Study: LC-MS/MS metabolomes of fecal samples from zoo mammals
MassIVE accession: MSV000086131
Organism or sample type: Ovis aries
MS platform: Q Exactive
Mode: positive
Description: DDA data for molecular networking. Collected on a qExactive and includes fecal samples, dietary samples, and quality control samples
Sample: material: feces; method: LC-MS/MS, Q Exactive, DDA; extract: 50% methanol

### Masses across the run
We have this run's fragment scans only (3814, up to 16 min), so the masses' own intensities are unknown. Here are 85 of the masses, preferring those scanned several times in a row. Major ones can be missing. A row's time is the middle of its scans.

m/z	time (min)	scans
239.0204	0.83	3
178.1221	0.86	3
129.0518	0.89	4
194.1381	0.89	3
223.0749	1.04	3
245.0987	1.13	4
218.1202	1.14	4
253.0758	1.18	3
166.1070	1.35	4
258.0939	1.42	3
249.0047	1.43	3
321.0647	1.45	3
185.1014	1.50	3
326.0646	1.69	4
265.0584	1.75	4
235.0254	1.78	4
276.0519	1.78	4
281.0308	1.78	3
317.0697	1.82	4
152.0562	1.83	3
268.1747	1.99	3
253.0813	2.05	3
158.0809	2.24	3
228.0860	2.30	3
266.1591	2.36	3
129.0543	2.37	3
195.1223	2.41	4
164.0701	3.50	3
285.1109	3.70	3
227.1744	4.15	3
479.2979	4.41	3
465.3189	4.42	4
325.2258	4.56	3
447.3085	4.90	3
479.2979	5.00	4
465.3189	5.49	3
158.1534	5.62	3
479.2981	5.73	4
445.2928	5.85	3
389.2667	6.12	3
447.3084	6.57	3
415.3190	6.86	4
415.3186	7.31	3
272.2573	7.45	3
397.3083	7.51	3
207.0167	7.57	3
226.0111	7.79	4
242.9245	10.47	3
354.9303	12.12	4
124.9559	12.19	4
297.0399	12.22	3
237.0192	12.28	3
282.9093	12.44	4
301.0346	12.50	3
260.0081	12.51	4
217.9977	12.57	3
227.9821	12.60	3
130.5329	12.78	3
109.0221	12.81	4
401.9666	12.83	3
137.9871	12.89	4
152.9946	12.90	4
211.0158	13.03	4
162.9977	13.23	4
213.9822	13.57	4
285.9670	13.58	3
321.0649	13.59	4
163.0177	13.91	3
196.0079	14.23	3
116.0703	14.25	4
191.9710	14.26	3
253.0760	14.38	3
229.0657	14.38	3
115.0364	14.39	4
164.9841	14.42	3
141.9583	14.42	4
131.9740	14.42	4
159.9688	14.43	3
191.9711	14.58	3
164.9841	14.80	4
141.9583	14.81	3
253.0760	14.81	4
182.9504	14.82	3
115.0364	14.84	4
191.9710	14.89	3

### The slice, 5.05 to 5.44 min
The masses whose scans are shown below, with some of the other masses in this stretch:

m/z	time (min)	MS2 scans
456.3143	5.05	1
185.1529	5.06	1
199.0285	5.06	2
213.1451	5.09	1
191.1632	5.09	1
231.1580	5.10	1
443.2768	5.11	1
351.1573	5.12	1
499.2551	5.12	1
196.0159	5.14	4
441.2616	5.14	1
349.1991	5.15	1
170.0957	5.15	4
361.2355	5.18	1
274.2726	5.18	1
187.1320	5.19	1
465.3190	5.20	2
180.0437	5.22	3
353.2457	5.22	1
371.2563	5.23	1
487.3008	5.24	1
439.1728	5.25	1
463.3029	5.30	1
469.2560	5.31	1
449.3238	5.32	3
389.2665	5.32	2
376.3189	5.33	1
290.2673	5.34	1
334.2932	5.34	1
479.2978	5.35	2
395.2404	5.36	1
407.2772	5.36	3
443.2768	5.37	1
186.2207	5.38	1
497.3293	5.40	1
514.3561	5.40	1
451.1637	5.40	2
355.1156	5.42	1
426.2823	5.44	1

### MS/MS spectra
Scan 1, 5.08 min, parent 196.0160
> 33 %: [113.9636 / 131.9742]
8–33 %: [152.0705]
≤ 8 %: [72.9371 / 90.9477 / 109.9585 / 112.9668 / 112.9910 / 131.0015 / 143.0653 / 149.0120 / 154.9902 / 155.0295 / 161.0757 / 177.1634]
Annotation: Reads as iron adduct ion (FeC6H10N3O+). Confidence 0.86.

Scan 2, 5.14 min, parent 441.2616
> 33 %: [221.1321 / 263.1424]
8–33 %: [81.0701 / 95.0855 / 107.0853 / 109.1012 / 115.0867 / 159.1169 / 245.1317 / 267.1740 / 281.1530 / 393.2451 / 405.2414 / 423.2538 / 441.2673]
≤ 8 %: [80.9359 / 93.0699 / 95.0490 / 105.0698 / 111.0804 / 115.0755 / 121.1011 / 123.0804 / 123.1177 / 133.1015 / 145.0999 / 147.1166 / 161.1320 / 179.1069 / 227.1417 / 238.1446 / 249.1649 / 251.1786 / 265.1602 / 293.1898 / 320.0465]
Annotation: Ion formula C27H37O5+; adduct and structure open. Confidence 1.00.
Annotated peaks: m/z 441.2673 C27H37O5+ precursor | m/z 423.2538 C27H35O4+ | m/z 405.2414 C27H33O3+ | m/z 293.1898 C21H25O+ | m/z 281.1530 C19H21O2+ | m/z 267.1740 C19H23O+ | m/z 263.1424 C19H19O+ | m/z 251.1786 C19H23+ | m/z 221.1321 C17H17+ | m/z 179.1069 C11H15O2+ | m/z 161.1320 C12H17+ | m/z 159.1169 C12H15+ | m/z 147.1166 C11H15+ | m/z 133.1015 C10H13+ | m/z 123.1177 C9H15+ | m/z 123.0804 C8H11O+ | m/z 121.1011 C9H13+ | m/z 115.0755 C6H11O2+ | m/z 111.0804 C7H11O+ | m/z 109.1012 C8H13+ | m/z 107.0853 C8H11+ | m/z 105.0698 C8H9+ | m/z 95.0855 C7H11+ | m/z 95.0490 C6H7O+ | m/z 93.0699 C7H9+ | m/z 81.0701 C6H9+

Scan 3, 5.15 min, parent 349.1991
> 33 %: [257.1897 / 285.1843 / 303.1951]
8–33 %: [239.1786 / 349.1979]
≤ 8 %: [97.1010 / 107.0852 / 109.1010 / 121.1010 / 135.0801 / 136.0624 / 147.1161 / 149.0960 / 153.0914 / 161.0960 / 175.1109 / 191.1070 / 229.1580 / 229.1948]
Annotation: Ion C20H29O5+, likely [M+H]+ of C20H28O5; structure open. Confidence 0.96.
Annotated peaks: m/z 349.1979 C20H29O5+ precursor | m/z 303.1951 C19H27O3+ | m/z 285.1843 C19H25O2+ | m/z 257.1897 C18H25O+ | m/z 239.1786 C18H23+ | m/z 153.0914 C9H13O2+
Chance of each structure for C20H28O5 [M+H]+: Gibberellin A53, C=C1CC23CC1(O)CCC2C1(C)CCCC(C)(C(=O)O)C1C3C(=O)O (14%) | C=C1C(=O)OC23CCC4C(C)(C(=O)O)CCCC4(C)C2CCC1(O)C3 (9%) | not listed (77%)

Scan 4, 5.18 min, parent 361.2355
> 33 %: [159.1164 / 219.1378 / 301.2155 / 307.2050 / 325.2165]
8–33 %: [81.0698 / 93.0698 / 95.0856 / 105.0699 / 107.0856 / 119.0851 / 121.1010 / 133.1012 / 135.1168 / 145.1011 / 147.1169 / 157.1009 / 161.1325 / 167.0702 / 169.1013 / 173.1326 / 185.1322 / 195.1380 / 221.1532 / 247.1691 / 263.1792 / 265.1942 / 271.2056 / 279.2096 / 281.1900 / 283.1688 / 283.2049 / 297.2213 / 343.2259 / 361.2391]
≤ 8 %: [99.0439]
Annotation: Ion formula C22H33O4+; adduct and structure open. Confidence 0.99.
Annotated peaks: m/z 361.2391 C22H33O4+ precursor | m/z 343.2259 C22H31O3+ | m/z 325.2165 C22H29O2+ | m/z 307.2050 C22H27O+ | m/z 301.2155 C20H29O2+ | m/z 297.2213 C21H29O+ | m/z 283.2049 C20H27O+ | m/z 283.1688 C19H23O2+ | m/z 281.1900 C20H25O+ | m/z 279.2096 C21H27+ | m/z 271.2056 C19H27O+ | m/z 265.1942 C20H25+ | m/z 263.1792 C20H23+ | m/z 247.1691 C16H23O2+ | m/z 221.1532 C14H21O2+ | m/z 219.1378 C14H19O2+ | m/z 195.1380 C12H19O2+ | m/z 185.1322 C14H17+ | m/z 173.1326 C13H17+ | m/z 169.1013 C13H13+ | m/z 167.0702 C9H11O3+ | m/z 161.1325 C12H17+ | m/z 159.1164 C12H15+ | m/z 157.1009 C12H13+ | m/z 147.1169 C11H15+ | m/z 145.1011 C11H13+ | m/z 135.1168 C10H15+ | m/z 133.1012 C10H13+ | m/z 121.1010 C9H13+ | m/z 119.0851 C9H11+ | m/z 107.0856 C8H11+ | m/z 105.0699 C8H9+ | m/z 99.0439 C5H7O2+ | m/z 95.0856 C7H11+ | m/z 93.0698 C7H9+ | m/z 81.0698 C6H9+

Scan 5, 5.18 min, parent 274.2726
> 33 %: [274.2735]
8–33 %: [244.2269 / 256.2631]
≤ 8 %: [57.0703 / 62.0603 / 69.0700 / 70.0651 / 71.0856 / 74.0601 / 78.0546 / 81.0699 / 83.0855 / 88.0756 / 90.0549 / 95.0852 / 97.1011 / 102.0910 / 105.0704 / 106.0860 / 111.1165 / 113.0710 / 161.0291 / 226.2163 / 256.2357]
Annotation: Ion C16H36NO2+, likely [M+H]+ of C16H35NO2; structure open. Confidence 0.80. Class: Organonitrogen compounds.
Annotated peaks: m/z 274.2735 C16H36NO2+ precursor | m/z 256.2631 C16H34NO+ | m/z 244.2269 C14H30NO2+ | m/z 226.2163 C14H28NO+ | m/z 111.1165 C8H15+ | m/z 106.0860 C4H12NO2+ | m/z 102.0910 C5H12NO+ | m/z 97.1011 C7H13+ | m/z 95.0852 C7H11+ | m/z 90.0549 C3H8NO2+ | m/z 88.0756 C4H10NO+ | m/z 83.0855 C6H11+ | m/z 81.0699 C6H9+ | m/z 78.0546 C2H8NO2+ | m/z 74.0601 C3H8NO+ | m/z 71.0856 C5H11+ | m/z 70.0651 C4H8N+ | m/z 69.0700 C5H9+ | m/z 62.0603 C2H8NO+ | m/z 57.0703 C4H9+

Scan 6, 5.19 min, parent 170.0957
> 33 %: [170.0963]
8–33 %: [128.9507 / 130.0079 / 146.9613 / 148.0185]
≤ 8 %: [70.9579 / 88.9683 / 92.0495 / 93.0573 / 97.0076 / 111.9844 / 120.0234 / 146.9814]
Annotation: Ion formula probably C12H12N+.

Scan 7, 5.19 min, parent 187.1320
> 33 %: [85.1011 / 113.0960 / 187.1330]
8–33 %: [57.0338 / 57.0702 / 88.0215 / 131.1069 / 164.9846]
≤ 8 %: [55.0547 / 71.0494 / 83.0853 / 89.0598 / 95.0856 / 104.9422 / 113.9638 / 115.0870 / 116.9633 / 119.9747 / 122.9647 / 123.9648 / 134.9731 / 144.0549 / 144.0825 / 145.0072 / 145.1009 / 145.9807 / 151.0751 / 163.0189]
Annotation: Tentatively [(2R)-2,3-dihydroxypropyl] heptanoate, CCCCCCC(=O)OCC(O)CO (C10H20O4, [M+H-H2O]+). Confidence 0.50.
Annotated peaks: m/z 187.1330 C10H19O3+ precursor | m/z 131.1069 C7H15O2+ | m/z 113.0960 C7H13O+ | m/z 95.0856 C7H11+ | m/z 89.0598 C4H9O2+ | m/z 85.1011 C6H13+ | m/z 57.0702 C4H9+ | m/z 57.0338 C3H5O+
Chance of each structure for C10H20O4 [M+H-H2O]+: [(2R)-2,3-dihydroxypropyl] heptanoate, CCCCCCC(=O)OCC(O)CO (50%) | 1,3-dihydroxypropan-2-yl heptanoate, CCCCCCC(=O)OC(CO)CO (5%) | not listed (45%)

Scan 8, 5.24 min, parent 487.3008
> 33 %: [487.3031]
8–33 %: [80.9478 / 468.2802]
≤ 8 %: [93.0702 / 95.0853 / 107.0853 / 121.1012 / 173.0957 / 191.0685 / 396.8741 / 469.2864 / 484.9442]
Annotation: Ion formula probably C27H44NaO6+.

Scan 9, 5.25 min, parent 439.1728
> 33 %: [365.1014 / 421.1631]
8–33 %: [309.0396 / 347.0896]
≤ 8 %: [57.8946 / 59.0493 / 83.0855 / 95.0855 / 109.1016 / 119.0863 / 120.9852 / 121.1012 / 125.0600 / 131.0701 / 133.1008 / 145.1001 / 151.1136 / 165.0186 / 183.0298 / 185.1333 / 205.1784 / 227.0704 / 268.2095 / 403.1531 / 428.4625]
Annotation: Ion C25H27O7+, likely [M+H]+ of C25H26O7; structure open. Confidence 0.94.
Annotated peaks: m/z 421.1631 C25H25O6+ | m/z 403.1531 C25H23O5+ | m/z 365.1014 C21H17O6+ | m/z 309.0396 C17H9O6+ | m/z 227.0704 C14H11O3+

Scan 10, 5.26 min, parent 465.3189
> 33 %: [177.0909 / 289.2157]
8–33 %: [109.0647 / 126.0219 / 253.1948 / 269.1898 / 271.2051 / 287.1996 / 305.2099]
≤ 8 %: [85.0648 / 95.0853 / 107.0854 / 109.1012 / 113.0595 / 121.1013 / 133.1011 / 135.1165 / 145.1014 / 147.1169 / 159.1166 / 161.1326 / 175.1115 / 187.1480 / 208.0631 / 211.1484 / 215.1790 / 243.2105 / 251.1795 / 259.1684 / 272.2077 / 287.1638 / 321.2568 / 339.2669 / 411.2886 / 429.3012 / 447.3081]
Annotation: Ion formula C27H45O6+; adduct and structure open. Confidence 1.00.
Annotated peaks: m/z 429.3012 C27H41O4+ | m/z 339.2669 C24H35O+ | m/z 305.2099 C19H29O3+ | m/z 289.2157 C19H29O2+ | m/z 287.1996 C19H27O2+ | m/z 271.2051 C19H27O+ | m/z 253.1948 C19H25+ | m/z 251.1795 C19H23+ | m/z 215.1790 C16H23+ | m/z 177.0909 C11H13O2+ | m/z 161.1326 C12H17+ | m/z 135.1165 C10H15+ | m/z 121.1013 C9H13+ | m/z 113.0595 C6H9O2+ | m/z 109.0647 C7H9O+ | m/z 107.0854 C8H11+

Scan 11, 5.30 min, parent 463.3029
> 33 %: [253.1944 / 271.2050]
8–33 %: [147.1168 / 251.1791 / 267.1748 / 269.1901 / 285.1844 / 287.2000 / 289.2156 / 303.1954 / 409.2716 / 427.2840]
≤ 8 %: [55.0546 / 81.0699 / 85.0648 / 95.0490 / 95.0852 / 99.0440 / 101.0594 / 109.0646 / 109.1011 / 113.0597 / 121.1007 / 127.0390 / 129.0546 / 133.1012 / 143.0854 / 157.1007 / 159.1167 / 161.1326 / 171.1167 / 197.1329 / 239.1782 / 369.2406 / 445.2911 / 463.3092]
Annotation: Ion formula C27H43O6+; adduct and structure open. Confidence 0.94.
Annotated peaks: m/z 463.3092 C27H43O6+ precursor | m/z 427.2840 C27H39O4+ | m/z 303.1954 C19H27O3+ | m/z 289.2156 C19H29O2+ | m/z 287.2000 C19H27O2+ | m/z 285.1844 C19H25O2+ | m/z 271.2050 C19H27O+ | m/z 269.1901 C19H25O+ | m/z 253.1944 C19H25+ | m/z 251.1791 C19H23+ | m/z 159.1167 C12H15+ | m/z 147.1168 C11H15+ | m/z 133.1012 C10H13+ | m/z 129.0546 C6H9O3+ | m/z 113.0597 C6H9O2+ | m/z 101.0594 C5H9O2+ | m/z 99.0440 C5H7O2+ | m/z 85.0648 C5H9O+

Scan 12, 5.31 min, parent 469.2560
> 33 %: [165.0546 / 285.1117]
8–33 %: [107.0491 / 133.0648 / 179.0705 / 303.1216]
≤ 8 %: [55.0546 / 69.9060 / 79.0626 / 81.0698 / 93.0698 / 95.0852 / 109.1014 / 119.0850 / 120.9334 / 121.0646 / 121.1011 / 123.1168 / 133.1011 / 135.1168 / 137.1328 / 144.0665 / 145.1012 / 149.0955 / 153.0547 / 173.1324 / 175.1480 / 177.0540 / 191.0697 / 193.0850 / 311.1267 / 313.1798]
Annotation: Ranked ion formulas (unconfirmed): C28H37O6+, score 0.86; C20H41N2O8S+, score 0.10. If C28H37O6+: assigned ions: 313.1798 C20H25O3+, 303.1216 C17H19O5+, 285.1117 C17H17O4+, 191.0697 C11H11O3+, 179.0705 C10H11O3+, 175.1480 C13H19+, 165.0546 C9H9O3+, 153.0547 C8H9O3+, 133.1011 C10H13+, 133.0648 C9H9O+, 121.0646 C8H9O+, 107.0491 C7H7O+.

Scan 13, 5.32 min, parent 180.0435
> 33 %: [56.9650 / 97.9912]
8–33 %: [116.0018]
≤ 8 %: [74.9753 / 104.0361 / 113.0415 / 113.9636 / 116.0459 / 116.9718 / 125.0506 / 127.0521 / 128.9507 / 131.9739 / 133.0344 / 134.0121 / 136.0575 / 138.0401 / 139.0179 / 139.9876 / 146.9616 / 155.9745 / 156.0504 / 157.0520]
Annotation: Reads as calcium adduct ion (CaC6H10N3O+). Confidence 0.94.

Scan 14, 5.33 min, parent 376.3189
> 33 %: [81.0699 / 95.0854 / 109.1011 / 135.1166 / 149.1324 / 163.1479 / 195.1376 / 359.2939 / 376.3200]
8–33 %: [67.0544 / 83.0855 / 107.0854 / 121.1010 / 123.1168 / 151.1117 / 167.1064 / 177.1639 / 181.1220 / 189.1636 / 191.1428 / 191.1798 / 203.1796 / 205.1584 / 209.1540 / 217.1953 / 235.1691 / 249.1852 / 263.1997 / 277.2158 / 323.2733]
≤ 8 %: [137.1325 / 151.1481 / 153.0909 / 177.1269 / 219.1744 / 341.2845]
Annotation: Ion formula C24H42NO2+; adduct and structure open. Confidence 1.00. Class: Steroids and steroid derivatives.
Annotated peaks: m/z 376.3200 C24H42NO2+ precursor | m/z 359.2939 C24H39O2+ | m/z 341.2845 C24H37O+ | m/z 323.2733 C24H35+ | m/z 277.2158 C18H29O2+ | m/z 263.1997 C17H27O2+ | m/z 249.1852 C16H25O2+ | m/z 235.1691 C15H23O2+ | m/z 219.1744 C15H23O+ | m/z 217.1953 C16H25+ | m/z 209.1540 C13H21O2+ | m/z 205.1584 C14H21O+ | m/z 203.1796 C15H23+ | m/z 195.1376 C12H19O2+ | m/z 191.1798 C14H23+ | m/z 191.1428 C13H19O+ | m/z 189.1636 C14H21+ | m/z 181.1220 C11H17O2+ | m/z 177.1639 C13H21+ | m/z 177.1269 C12H17O+ | m/z 167.1064 C10H15O2+ | m/z 163.1479 C12H19+ | m/z 153.0909 C9H13O2+ | m/z 151.1481 C11H19+ | m/z 151.1117 C10H15O+ | m/z 149.1324 C11H17+ | m/z 137.1325 C10H17+ | m/z 135.1166 C10H15+ | m/z 123.1168 C9H15+ | m/z 121.1010 C9H13+ | m/z 109.1011 C8H13+ | m/z 107.0854 C8H11+ | m/z 95.0854 C7H11+ | m/z 83.0855 C6H11+ | m/z 81.0699 C6H9+ | m/z 67.0544 C5H7+

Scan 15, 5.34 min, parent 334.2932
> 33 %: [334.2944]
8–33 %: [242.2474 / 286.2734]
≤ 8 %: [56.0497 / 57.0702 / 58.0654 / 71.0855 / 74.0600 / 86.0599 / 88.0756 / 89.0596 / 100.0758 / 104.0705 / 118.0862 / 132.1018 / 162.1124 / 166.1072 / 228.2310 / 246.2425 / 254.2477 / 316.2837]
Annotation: Ion formula C18H40NO4+; adduct and structure open. Confidence 0.99.
Annotated peaks: m/z 334.2944 C18H40NO4+ precursor | m/z 316.2837 C18H38NO3+ | m/z 286.2734 C17H36NO2+ | m/z 242.2474 C15H32NO+ | m/z 166.1072 C6H16NO4+ | m/z 162.1124 C7H16NO3+ | m/z 104.0705 C4H10NO2+ | m/z 88.0756 C4H10NO+ | m/z 86.0599 C4H8NO+ | m/z 74.0600 C3H8NO+ | m/z 58.0654 C3H8N+ | m/z 56.0497 C3H6N+

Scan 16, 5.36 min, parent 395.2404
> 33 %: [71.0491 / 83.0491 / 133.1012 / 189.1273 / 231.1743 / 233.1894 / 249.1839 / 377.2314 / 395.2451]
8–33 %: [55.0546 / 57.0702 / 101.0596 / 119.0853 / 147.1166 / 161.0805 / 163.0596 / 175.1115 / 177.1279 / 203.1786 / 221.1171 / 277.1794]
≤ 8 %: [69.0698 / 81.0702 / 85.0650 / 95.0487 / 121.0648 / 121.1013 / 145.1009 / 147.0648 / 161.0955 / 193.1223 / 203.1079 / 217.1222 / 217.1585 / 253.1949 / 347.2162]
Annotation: Ion formula C22H35O6+; adduct and structure open. Confidence 0.97.
Annotated peaks: m/z 395.2451 C22H35O6+ precursor | m/z 377.2314 C22H33O5+ | m/z 277.1794 C17H25O3+ | m/z 253.1949 C19H25+ | m/z 249.1839 C16H25O2+ | m/z 233.1894 C16H25O+ | m/z 231.1743 C16H23O+ | m/z 221.1171 C13H17O3+ | m/z 217.1585 C15H21O+ | m/z 217.1222 C14H17O2+ | m/z 203.1786 C15H23+ | m/z 193.1223 C12H17O2+ | m/z 189.1273 C13H17O+ | m/z 177.1279 C12H17O+ | m/z 175.1115 C12H15O+ | m/z 163.0596 C6H11O5+ | m/z 161.0955 C11H13O+ | m/z 161.0805 C7H13O4+ | m/z 147.1166 C11H15+ | m/z 147.0648 C6H11O4+ | m/z 145.1009 C11H13+ | m/z 133.1012 C10H13+ | m/z 121.1013 C9H13+ | m/z 121.0648 C8H9O+ | m/z 119.0853 C9H11+ | m/z 101.0596 C5H9O2+ | m/z 95.0487 C6H7O+ | m/z 85.0650 C5H9O+ | m/z 83.0491 C5H7O+ | m/z 81.0702 C6H9+ | m/z 71.0491 C4H7O+ | m/z 69.0698 C5H9+ | m/z 57.0702 C4H9+ | m/z 55.0546 C4H7+

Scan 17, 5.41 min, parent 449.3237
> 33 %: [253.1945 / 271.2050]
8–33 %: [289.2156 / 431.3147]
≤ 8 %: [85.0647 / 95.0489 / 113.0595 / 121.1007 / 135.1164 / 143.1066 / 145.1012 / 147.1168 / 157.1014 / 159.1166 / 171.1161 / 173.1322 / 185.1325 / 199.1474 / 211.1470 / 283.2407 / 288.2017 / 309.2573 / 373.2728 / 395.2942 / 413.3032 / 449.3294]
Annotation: Ion formula C27H45O5+; adduct and structure open. Confidence 1.00.
Annotated peaks: m/z 449.3294 C27H45O5+ precursor | m/z 431.3147 C27H43O4+ | m/z 373.2728 C24H37O3+ | m/z 289.2156 C19H29O2+ | m/z 271.2050 C19H27O+ | m/z 113.0595 C6H9O2+ | m/z 85.0647 C5H9O+

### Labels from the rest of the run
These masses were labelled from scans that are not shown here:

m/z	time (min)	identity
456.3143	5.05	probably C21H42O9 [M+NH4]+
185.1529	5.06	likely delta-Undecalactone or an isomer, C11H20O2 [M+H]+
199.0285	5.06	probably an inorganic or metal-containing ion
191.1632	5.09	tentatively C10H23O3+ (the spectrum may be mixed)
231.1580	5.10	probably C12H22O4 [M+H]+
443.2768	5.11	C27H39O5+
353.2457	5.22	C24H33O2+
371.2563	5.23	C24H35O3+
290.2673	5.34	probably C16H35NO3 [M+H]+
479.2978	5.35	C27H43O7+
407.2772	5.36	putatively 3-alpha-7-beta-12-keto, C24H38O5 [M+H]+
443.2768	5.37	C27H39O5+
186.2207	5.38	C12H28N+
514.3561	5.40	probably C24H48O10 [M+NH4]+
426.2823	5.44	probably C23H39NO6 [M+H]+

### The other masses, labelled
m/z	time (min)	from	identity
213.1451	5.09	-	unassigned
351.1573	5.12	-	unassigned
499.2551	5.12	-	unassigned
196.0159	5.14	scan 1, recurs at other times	probably an iron adduct ion (perhaps background, or a peak's tail)
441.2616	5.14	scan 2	C27H37O5+
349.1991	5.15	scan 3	probably C20H28O5 [M+H]+
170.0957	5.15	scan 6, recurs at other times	tentatively C12H12N+ (perhaps background, or a peak's tail)
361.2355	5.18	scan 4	C22H33O4+
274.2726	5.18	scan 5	probably C16H35NO2 [M+H]+
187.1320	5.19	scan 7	tentatively [(2R)-2,3-dihydroxypropyl] heptanoate, C10H20O4 [M+H-H2O]+
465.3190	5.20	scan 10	C27H45O6+
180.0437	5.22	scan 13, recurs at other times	probably a calcium adduct ion (perhaps background, or a peak's tail)
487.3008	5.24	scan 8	tentatively C27H44NaO6+
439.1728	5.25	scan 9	probably C25H26O7 [M+H]+
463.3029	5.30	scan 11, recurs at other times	C27H43O6+ (perhaps background, or a peak's tail)
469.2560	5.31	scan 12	unassigned
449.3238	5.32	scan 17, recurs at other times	C27H45O5+ (perhaps background, or a peak's tail)
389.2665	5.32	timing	probably [M+H-H2O]+ of the molecule that gives 407.2772 (putatively 3-alpha-7-beta-12-keto)
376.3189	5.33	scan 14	C24H42NO2+
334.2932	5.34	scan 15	C18H40NO4+
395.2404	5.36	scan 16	C22H35O6+
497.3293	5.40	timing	probably [M+H]+ of the molecule that gives 514.3561 (C24H48O10)
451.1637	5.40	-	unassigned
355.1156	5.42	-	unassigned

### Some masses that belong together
- At 5.36 min, 2 masses probably come from one molecule, putatively 3-alpha-7-beta-12-keto (C24H38O5): 407.2772 [M+H]+ and 389.2665 [M+H-H2O]+.
- At 5.40 min, 2 masses probably come from one molecule, C24H48O10: 514.3561 [M+NH4]+ and 497.3293 [M+H]+.